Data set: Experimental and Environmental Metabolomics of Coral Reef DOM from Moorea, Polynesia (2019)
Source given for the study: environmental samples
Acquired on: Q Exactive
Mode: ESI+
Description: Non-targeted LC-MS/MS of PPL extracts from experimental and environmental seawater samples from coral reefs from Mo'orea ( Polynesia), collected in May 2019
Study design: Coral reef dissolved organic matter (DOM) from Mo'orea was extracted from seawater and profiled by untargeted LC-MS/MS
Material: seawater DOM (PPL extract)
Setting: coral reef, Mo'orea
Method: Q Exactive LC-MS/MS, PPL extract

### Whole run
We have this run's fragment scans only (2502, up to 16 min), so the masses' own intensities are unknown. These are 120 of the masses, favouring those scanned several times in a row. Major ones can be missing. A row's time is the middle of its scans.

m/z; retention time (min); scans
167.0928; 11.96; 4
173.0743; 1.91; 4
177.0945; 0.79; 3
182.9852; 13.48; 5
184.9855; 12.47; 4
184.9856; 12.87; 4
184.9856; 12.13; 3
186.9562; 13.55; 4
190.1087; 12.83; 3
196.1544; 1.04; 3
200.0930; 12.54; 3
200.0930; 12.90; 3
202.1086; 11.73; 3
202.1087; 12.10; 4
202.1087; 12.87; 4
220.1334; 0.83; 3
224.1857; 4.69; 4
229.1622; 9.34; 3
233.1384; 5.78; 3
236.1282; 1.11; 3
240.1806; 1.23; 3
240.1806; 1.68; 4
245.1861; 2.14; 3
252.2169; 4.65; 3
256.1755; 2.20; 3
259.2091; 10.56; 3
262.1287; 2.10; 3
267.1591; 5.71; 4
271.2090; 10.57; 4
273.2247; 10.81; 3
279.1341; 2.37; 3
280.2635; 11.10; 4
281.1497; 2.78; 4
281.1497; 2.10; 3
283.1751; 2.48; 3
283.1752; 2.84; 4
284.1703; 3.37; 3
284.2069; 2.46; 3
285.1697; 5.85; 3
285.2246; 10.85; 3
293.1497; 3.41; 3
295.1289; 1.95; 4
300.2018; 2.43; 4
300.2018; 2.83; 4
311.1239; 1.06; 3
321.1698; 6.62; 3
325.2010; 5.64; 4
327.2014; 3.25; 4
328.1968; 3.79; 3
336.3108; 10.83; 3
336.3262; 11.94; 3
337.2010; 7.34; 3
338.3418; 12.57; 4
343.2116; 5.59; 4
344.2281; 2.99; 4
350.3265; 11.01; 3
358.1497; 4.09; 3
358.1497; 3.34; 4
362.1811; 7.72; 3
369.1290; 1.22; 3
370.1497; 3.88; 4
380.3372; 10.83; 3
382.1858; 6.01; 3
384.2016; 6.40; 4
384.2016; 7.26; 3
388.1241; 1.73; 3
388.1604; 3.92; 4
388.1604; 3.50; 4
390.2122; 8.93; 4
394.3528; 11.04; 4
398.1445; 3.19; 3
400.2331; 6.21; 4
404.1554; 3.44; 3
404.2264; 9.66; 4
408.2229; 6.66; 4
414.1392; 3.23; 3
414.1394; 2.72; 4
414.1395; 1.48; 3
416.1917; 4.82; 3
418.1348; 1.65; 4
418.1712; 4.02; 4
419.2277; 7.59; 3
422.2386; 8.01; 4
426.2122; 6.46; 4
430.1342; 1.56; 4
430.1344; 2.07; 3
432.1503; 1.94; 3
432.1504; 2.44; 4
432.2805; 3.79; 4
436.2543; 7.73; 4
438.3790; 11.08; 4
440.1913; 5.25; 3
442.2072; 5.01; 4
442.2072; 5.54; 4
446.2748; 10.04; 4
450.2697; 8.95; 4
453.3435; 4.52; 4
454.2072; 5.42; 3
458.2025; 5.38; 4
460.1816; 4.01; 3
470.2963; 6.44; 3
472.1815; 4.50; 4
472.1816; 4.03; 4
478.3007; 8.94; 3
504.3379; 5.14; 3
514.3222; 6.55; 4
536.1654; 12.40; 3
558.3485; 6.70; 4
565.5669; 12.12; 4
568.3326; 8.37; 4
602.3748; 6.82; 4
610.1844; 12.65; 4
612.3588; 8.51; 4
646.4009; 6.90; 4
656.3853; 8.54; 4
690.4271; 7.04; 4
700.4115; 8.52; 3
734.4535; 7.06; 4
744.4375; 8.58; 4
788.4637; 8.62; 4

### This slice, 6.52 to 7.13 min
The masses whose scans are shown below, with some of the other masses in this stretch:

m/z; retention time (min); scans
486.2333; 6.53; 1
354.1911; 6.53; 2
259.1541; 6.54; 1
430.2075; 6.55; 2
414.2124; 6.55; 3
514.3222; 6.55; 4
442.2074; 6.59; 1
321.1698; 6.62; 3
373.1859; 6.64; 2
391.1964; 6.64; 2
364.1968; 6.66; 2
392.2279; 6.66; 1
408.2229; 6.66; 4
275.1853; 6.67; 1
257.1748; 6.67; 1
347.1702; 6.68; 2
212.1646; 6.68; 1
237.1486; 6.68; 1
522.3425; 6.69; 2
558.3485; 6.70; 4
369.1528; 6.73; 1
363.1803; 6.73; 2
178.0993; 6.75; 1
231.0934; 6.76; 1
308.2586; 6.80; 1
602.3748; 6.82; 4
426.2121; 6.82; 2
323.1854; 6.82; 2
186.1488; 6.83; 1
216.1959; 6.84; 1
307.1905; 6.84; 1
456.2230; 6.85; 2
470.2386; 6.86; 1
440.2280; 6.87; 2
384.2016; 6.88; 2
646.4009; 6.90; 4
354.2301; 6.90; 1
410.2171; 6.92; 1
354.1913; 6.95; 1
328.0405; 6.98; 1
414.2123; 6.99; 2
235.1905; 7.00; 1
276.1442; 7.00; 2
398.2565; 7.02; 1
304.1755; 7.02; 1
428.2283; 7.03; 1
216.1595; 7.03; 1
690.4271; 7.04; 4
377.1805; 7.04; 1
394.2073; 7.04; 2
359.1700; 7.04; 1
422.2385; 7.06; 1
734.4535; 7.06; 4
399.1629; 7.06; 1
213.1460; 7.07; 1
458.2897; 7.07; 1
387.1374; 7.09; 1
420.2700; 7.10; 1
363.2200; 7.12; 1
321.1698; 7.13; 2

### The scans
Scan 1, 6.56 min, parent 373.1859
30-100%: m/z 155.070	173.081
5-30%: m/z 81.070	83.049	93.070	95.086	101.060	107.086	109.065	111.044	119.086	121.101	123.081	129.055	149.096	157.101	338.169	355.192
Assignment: C18H29O8+; most likely C18H28O8 as [M+H]+. No structure assigned.
Chance of each structure for C18H28O8 [M+H]+:
O=C1CCCCC(=O)OCCOC(=O)CCCCC(=O)OCCCCO1 (in silico) (12%)
O=C1CCCCC(=O)OCCCCOC(=O)CCC(=O)OCCCCO1 (in silico) (3%)
something else (85%)
Annotated peaks:
m/z 81.070 C6H9+
m/z 83.049 C5H7O+
m/z 93.070 C7H9+
m/z 95.086 C7H11+
m/z 101.060 C5H9O2+
m/z 107.086 C8H11+
m/z 109.065 C7H9O+
m/z 111.044 C6H7O2+
m/z 119.086 C9H11+
m/z 121.101 C9H13+
m/z 123.081 C8H11O+
m/z 129.055 C6H9O3+
m/z 149.096 C10H13O+
m/z 155.070 C8H11O3+
m/z 157.101 C12H13+
m/z 173.081 C8H13O4+

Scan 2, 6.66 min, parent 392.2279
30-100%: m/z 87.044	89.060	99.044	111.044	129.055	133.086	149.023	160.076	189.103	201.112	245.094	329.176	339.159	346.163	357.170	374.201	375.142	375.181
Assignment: Composition C18H34NO8+; not identified further. Class: Carboxylic acids and derivatives. This scan alone may not settle the call.
Annotated peaks:
m/z 87.044 C4H7O2+
m/z 89.060 C4H9O2+
m/z 99.044 C5H7O2+
m/z 111.044 C6H7O2+
m/z 129.055 C6H9O3+
m/z 133.086 C6H13O3+
m/z 149.023 C8H5O3+
m/z 160.076 C10H10NO+
m/z 201.112 C10H17O4+
m/z 346.163 C16H26O8+•

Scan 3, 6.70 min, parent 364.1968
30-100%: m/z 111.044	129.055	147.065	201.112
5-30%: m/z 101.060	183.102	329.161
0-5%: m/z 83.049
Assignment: [M+NH4]+ of C16H26O8; a weak lead is 6-[4-(5-carboxypentanoyloxy)butoxy]-6-oxohexanoic acid, O=C(O)CCCCC(=O)OCCCCOC(=O)CCCCC(=O)O or something close to it. Class: Carboxylic acids and derivatives.
Chance of each structure for C16H26O8 [M+NH4]+:
6-[4-(5-carboxypentanoyloxy)butoxy]-6-oxohexanoic acid, O=C(O)CCCCC(=O)OCCCCOC(=O)CCCCC(=O)O (41%)
6-[3-(5-carboxypentanoyloxy)butoxy]-6-oxohexanoic acid, CC(CCOC(=O)CCCCC(=O)O)OC(=O)CCCCC(=O)O (15%)
something else (44%)
Annotated peaks:
m/z 83.049 C5H7O+
m/z 101.060 C5H9O2+
m/z 111.044 C6H7O2+
m/z 129.055 C6H9O3+
m/z 147.065 C6H11O4+
m/z 183.102 C10H15O3+
m/z 201.112 C10H17O4+

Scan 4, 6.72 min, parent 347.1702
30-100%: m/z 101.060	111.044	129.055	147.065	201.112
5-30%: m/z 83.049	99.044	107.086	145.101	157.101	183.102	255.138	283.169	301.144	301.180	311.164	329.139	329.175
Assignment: Elutes with scan 3, and together they fit one molecule, C16H26O8, as [M+NH4]+ there and [M+H]+ here. That would make the ion C16H27O8+.
Chance of each structure for C16H26O8 [M+H]+:
6-[4-(5-carboxypentanoyloxy)butoxy]-6-oxohexanoic acid, O=C(O)CCCCC(=O)OCCCCOC(=O)CCCCC(=O)O (40%)
6-[3-(5-carboxypentanoyloxy)butoxy]-6-oxohexanoic acid, CC(CCOC(=O)CCCCC(=O)O)OC(=O)CCCCC(=O)O (15%)
CC(COC(=O)CCCCC(=O)O)COC(=O)CCCCC(=O)O (5%)
something else (40%)
Annotated peaks:
m/z 83.049 C5H7O+
m/z 99.044 C5H7O2+
m/z 101.060 C5H9O2+
m/z 107.086 C8H11+
m/z 111.044 C6H7O2+
m/z 129.055 C6H9O3+
m/z 145.101 C11H13+
m/z 147.065 C6H11O4+
m/z 157.101 C12H13+
m/z 183.102 C10H15O3+
m/z 201.112 C10H17O4+

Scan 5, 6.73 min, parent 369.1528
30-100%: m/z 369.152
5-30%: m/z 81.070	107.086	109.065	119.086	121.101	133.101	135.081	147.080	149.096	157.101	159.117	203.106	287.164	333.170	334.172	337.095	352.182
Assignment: Comes out with scan 3, and together they fit one molecule, C16H26O8, as [M+NH4]+ there and [M+Na]+ here. The ion is then C16H26NaO8+.
Annotated peaks:
m/z 81.070 C6H9+
m/z 107.086 C8H11+
m/z 109.065 C7H9O+
m/z 119.086 C9H11+
m/z 121.101 C9H13+
m/z 133.101 C10H13+
m/z 135.081 C9H11O+
m/z 147.080 C10H11O+
m/z 149.096 C10H13O+
m/z 157.101 C12H13+
m/z 159.117 C12H15+
m/z 203.106 C13H15O2+
m/z 369.152 C16H26NaO8+ (precursor)

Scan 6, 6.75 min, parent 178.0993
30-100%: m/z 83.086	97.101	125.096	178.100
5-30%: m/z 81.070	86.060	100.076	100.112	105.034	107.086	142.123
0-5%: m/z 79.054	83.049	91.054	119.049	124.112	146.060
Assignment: Tentatively 8-chlorooctanamide, NC(=O)CCCCCCCCl (C8H16ClNO, [M+H]+). Class: Fatty Acyls.
Chance of each structure for C8H16ClNO [M+H]+:
8-chlorooctanamide, NC(=O)CCCCCCCCl (64%)
something else (36%)
Annotated peaks:
m/z 79.054 C6H7+
m/z 81.070 C6H9+
m/z 83.086 C6H11+
m/z 86.060 C4H8NO+
m/z 97.101 C7H13+
m/z 100.076 C5H10NO+
m/z 100.112 C6H14N+
m/z 142.123 C8H16NO+
m/z 178.100 C8H17ClNO+ (precursor)

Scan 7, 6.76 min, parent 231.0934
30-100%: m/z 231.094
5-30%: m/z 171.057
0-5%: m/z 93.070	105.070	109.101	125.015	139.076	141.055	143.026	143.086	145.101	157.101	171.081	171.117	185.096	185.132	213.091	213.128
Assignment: Ion formula probably C14H16OP+. This spectrum alone may not be enough to confirm it.

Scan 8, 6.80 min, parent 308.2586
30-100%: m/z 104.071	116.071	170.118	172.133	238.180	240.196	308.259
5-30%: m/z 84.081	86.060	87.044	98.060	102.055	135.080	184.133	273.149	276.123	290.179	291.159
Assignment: Ion formula probably C19H34NO2+. This scan alone may not settle the call.
Annotated peaks:
m/z 84.081 C5H10N+
m/z 86.060 C4H8NO+
m/z 87.044 C4H7O2+
m/z 98.060 C5H8NO+
m/z 102.055 C4H8NO2+
m/z 104.071 C4H10NO2+
m/z 116.071 C5H10NO2+
m/z 135.080 C9H11O+
m/z 170.118 C9H16NO2+
m/z 172.133 C9H18NO2+
m/z 184.133 C10H18NO2+
m/z 238.180 C14H24NO2+
m/z 240.196 C14H26NO2+
m/z 308.259 C19H34NO2+ (precursor)

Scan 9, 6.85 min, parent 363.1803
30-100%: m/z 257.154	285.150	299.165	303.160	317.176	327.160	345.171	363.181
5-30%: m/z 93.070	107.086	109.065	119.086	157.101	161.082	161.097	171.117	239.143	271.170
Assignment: C20H27O6+; most likely C20H26O6 as [M+H]+. No structure assigned.
Annotated peaks:
m/z 93.070 C7H9+
m/z 107.086 C8H11+
m/z 109.065 C7H9O+
m/z 119.086 C9H11+
m/z 157.101 C12H13+
m/z 161.082 C7H13O4+
m/z 161.097 C11H13O+
m/z 171.117 C13H15+
m/z 239.143 C17H19O+
m/z 257.154 C17H21O2+
m/z 271.170 C18H23O2+
m/z 285.150 C18H21O3+
m/z 363.181 C20H27O6+ (precursor)

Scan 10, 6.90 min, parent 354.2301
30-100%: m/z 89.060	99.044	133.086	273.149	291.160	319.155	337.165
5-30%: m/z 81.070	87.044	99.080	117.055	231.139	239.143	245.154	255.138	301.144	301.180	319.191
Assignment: Likely calcium adduct ion: CaC16H37NO3Na+.

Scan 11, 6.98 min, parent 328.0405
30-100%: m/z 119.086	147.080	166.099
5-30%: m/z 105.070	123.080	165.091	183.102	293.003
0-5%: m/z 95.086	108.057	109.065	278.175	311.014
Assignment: Fragments with one fitting formula: 123.080 C8H11O+, 119.086 C9H11+, 105.070 C8H9+. Ranked ion formulas (unconfirmed): C14H15ClNO4S+ 0.38.

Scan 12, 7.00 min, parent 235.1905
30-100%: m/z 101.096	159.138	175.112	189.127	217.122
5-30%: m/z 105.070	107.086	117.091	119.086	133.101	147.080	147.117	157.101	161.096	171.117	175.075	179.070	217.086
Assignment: C12H27O4+; most likely C12H26O4 as [M+H]+. No structure assigned.

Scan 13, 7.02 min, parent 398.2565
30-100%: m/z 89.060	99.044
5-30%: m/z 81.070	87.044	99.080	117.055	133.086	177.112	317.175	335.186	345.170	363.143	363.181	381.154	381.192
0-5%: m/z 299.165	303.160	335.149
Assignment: Fragments with one fitting formula: 133.086 C6H13O3+, 117.055 C5H9O3+, 99.080 C6H11O+, 99.044 C5H7O2+, 89.060 C4H9O2+, 87.044 C4H7O2+, 81.070 C6H9+. Commonly read as 133.086 (polyethylene glycol unit), 89.060 (polyethylene glycol unit), though other structures fit.

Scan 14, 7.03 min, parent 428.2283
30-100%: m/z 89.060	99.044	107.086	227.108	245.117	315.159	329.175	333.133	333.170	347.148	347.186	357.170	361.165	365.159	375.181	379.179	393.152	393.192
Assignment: C21H34NO8+; most likely C21H30O8 as [M+NH4]+. No structure assigned.
Annotated peaks:
m/z 89.060 C4H9O2+
m/z 99.044 C5H7O2+
m/z 107.086 C8H11+
m/z 227.108 C15H15O2+
m/z 315.159 C19H23O4+
m/z 329.175 C20H25O4+
m/z 333.133 C18H21O6+
m/z 333.170 C19H25O5+
m/z 347.148 C19H23O6+
m/z 347.186 C20H27O5+
m/z 357.170 C21H25O5+
m/z 361.165 C20H25O6+
m/z 365.159 C19H25O7+
m/z 375.181 C21H27O6+
m/z 393.192 C21H29O7+

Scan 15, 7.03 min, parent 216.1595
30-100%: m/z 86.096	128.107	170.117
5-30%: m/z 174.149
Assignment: Best structure, with high confidence: Ethyl 3-(N-butylacetamido)propionate, CCCCN(CCC(=O)OCC)C(C)=O (C11H21NO3, [M+H]+). Class: Carboxylic acids and derivatives.
Chance of each structure for C11H21NO3 [M+H]+:
Ethyl 3-(N-butylacetamido)propionate, CCCCN(CCC(=O)OCC)C(C)=O (96%)
something else (4%)
Annotated peaks:
m/z 86.096 C5H12N+
m/z 128.107 C7H14NO+ (piece *CN(CCCC)C(C)=O)
m/z 170.117 C9H16NO2+
m/z 174.149 C9H20NO2+

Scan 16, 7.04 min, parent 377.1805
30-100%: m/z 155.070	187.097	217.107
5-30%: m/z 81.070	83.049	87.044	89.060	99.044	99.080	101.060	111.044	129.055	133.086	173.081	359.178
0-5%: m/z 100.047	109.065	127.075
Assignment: Composition C17H29O9+; not identified further.
Annotated peaks:
m/z 81.070 C6H9+
m/z 83.049 C5H7O+
m/z 87.044 C4H7O2+
m/z 89.060 C4H9O2+
m/z 99.044 C5H7O2+
m/z 99.080 C6H11O+
m/z 101.060 C5H9O2+
m/z 111.044 C6H7O2+
m/z 129.055 C6H9O3+
m/z 133.086 C6H13O3+
m/z 155.070 C8H11O3+
m/z 173.081 C8H13O4+
m/z 187.097 C9H15O4+
m/z 217.107 C10H17O5+

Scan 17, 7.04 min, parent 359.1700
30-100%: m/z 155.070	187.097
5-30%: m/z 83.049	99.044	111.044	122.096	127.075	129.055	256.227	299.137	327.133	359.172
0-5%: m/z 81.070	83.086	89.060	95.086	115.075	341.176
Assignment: Ion formula probably C17H27O8+.
Annotated peaks:
m/z 81.070 C6H9+
m/z 83.049 C5H7O+
m/z 83.086 C6H11+
m/z 89.060 C4H9O2+
m/z 95.086 C7H11+
m/z 99.044 C5H7O2+
m/z 111.044 C6H7O2+
m/z 115.075 C6H11O2+
m/z 127.075 C7H11O2+
m/z 129.055 C6H9O3+
m/z 155.070 C8H11O3+
m/z 187.097 C9H15O4+
m/z 359.172 C17H27O8+ (precursor)

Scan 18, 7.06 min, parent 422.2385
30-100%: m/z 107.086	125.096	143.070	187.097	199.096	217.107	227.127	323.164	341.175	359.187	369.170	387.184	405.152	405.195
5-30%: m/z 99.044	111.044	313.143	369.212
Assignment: Composition C19H36NO9+; not identified further. This scan alone may not settle the call.

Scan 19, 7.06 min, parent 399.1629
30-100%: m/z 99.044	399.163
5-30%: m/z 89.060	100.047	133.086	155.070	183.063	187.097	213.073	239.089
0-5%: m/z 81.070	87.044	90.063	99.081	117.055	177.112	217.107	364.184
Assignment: C17H28NaO9+; most likely C17H28O9 as [M+Na]+. No structure assigned. Class: Carboxylic acids and derivatives. Another ion of the same compound would help confirm this.
Annotated peaks:
m/z 81.070 C6H9+
m/z 87.044 C4H7O2+
m/z 89.060 C4H9O2+
m/z 99.044 C5H7O2+
m/z 99.081 C6H11O+
m/z 117.055 C5H9O3+
m/z 133.086 C6H13O3+
m/z 155.070 C8H11O3+
m/z 177.112 C8H17O4+
m/z 183.063 C7H12NaO4+
m/z 187.097 C9H15O4+
m/z 213.073 C8H14NaO5+
m/z 217.107 C10H17O5+
m/z 239.089 C10H16NaO5+
m/z 399.163 C17H28NaO9+ (precursor)

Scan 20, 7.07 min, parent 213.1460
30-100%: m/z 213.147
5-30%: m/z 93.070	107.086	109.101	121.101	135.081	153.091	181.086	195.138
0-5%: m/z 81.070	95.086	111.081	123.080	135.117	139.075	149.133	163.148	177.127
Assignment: Ion formula probably C10H22NaO3+. Another ion of the same compound would help confirm this.

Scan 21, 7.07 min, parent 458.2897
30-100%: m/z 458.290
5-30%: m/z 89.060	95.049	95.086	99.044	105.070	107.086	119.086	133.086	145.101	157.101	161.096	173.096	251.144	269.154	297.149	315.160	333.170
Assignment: Composition C27H40NO5+; not identified further.
Annotated peaks:
m/z 95.049 C6H7O+
m/z 95.086 C7H11+
m/z 99.044 C5H7O2+
m/z 105.070 C8H9+
m/z 107.086 C8H11+
m/z 119.086 C9H11+
m/z 145.101 C11H13+
m/z 157.101 C12H13+
m/z 161.096 C11H13O+
m/z 173.096 C12H13O+
m/z 251.144 C18H19O+
m/z 269.154 C18H21O2+
m/z 297.149 C19H21O3+
m/z 315.160 C19H23O4+
m/z 333.170 C19H25O5+
m/z 458.290 C27H40NO5+ (precursor)

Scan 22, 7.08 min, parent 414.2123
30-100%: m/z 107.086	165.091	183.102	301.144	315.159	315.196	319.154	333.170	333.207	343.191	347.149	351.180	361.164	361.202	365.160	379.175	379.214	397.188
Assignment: C20H32NO8+; most likely C20H28O8 as [M+NH4]+. No structure assigned.
Annotated peaks:
m/z 107.086 C8H11+
m/z 165.091 C10H13O2+
m/z 183.102 C10H15O3+
m/z 301.144 C18H21O4+
m/z 315.159 C19H23O4+
m/z 319.154 C18H23O5+
m/z 333.170 C19H25O5+
m/z 347.149 C19H23O6+
m/z 351.180 C19H27O6+
m/z 361.164 C20H25O6+
m/z 365.160 C19H25O7+
m/z 379.175 C20H27O7+

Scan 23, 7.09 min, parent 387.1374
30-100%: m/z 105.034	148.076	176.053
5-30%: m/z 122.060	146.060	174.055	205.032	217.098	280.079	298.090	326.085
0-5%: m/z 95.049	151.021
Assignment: C20H23N2O4S+; most likely C20H22N2O4S as [M+H]+. No structure assigned.
Annotated peaks:
m/z 105.034 C7H5O+
m/z 122.060 C7H8NO+
m/z 146.060 C9H8NO+
m/z 148.076 C9H10NO+
m/z 151.021 C8H7OS+
m/z 174.055 C10H8NO2+
m/z 176.053 C10H10NS+
m/z 205.032 C11H9O2S+
m/z 217.098 C12H13N2O2+
m/z 280.079 C17H14NOS+
m/z 298.090 C17H16NO2S+
m/z 326.085 C18H16NO3S+

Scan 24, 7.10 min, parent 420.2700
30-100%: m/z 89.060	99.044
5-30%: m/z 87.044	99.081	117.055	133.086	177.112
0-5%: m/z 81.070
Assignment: Fragments with one fitting formula: 133.086 C6H13O3+, 117.055 C5H9O3+, 99.081 C6H11O+, 99.044 C5H7O2+, 89.060 C4H9O2+, 87.044 C4H7O2+. Commonly read as 133.086 (polyethylene glycol unit), 89.060 (polyethylene glycol unit), though other structures fit. Ranked ion formulas (unconfirmed): C19H38N3O7+ 0.21.

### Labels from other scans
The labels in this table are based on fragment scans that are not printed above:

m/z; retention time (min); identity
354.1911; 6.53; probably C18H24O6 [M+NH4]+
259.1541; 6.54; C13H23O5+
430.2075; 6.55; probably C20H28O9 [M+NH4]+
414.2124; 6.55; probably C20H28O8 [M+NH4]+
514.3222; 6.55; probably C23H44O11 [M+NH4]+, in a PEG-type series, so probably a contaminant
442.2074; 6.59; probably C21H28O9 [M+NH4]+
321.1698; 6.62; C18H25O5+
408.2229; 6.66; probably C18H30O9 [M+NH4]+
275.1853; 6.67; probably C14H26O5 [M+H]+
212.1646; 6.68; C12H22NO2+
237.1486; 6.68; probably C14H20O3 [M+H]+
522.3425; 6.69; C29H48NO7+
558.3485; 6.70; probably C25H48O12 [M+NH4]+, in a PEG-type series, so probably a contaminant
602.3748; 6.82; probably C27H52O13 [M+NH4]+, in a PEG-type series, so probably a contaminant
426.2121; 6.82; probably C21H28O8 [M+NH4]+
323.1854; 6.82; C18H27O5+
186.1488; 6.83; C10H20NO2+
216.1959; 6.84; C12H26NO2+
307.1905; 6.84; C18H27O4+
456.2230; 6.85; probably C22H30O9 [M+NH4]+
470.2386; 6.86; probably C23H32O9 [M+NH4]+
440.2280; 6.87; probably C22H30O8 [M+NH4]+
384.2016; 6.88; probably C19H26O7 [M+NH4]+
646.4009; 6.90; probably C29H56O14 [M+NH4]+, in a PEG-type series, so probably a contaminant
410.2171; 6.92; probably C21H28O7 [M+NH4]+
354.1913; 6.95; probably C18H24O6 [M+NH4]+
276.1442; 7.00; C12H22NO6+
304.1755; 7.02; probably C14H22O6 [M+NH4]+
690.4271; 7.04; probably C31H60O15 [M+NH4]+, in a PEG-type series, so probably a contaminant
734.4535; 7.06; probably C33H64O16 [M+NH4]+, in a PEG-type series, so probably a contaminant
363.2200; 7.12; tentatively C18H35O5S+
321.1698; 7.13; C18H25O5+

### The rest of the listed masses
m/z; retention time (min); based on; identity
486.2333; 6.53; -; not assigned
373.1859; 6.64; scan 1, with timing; probably [M+H-H2O]+ of the molecule that gives 408.2229 (C18H30O9)
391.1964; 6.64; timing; probably [M+H]+ of the molecule that gives 408.2229 (C18H30O9)
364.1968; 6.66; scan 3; tentatively 6-[4-(5-carboxypentanoyloxy)butoxy]-6-oxohexanoic acid or an isomer, C16H26O8 [M+NH4]+, usually a lab contaminant
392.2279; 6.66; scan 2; probably C18H34NO8+
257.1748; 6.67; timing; probably [M+H-H2O]+ of the molecule that gives 275.1853 (C14H26O5)
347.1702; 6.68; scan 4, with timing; probably [M+H]+ of the molecule that gives 364.1968 (C16H26O8), usually a lab contaminant
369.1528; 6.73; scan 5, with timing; probably [M+Na]+ of the molecule that gives 364.1968 (C16H26O8), usually a lab contaminant
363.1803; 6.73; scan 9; probably C20H26O6 [M+H]+
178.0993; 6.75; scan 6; tentatively 8-chlorooctanamide, C8H16ClNO [M+H]+
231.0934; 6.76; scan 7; tentatively C14H16OP+
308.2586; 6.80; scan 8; tentatively C19H34NO2+
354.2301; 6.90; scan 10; probably a calcium adduct ion
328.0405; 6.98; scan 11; not assigned
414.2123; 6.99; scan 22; probably C20H28O8 [M+NH4]+
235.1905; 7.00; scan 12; probably C12H26O4 [M+H]+
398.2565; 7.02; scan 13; not assigned
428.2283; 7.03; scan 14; probably C21H30O8 [M+NH4]+
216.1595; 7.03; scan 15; Ethyl 3-(N-butylacetamido)propionate, C11H21NO3 [M+H]+
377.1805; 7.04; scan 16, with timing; probably [M+H]+ of the molecule that gives 399.1629 (C17H28O9)
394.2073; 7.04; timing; probably [M+NH4]+ of the molecule that gives 399.1629 (C17H28O9)
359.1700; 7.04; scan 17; tentatively C17H27O8+
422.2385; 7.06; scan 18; probably C19H36NO9+
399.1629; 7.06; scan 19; probably C17H28O9 [M+Na]+
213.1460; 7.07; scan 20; tentatively C10H22NaO3+
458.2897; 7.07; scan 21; C27H40NO5+
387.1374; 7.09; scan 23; probably C20H22N2O4S [M+H]+
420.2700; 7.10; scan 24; not assigned

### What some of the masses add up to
- At 6.66 min, 3 masses probably come from one molecule, tentatively 6-[4-(5-carboxypentanoyloxy)butoxy]-6-oxohexanoic acid or an isomer (C16H26O8), usually a lab contaminant: 364.1968 [M+NH4]+, 347.1702 [M+H]+ and 369.1528 [M+Na]+.
- At 6.66 min, 3 masses probably come from one molecule, C18H30O9: 408.2229 [M+NH4]+, 391.1964 [M+H]+ and 373.1859 [M+H-H2O]+.
- At 6.67 min, 2 masses probably come from one molecule, C14H26O5: 275.1853 [M+H]+ and 257.1748 [M+H-H2O]+.
- At 7.06 min, 3 masses probably come from one molecule, C17H28O9: 399.1629 [M+Na]+, 377.1805 [M+H]+ and 394.2073 [M+NH4]+.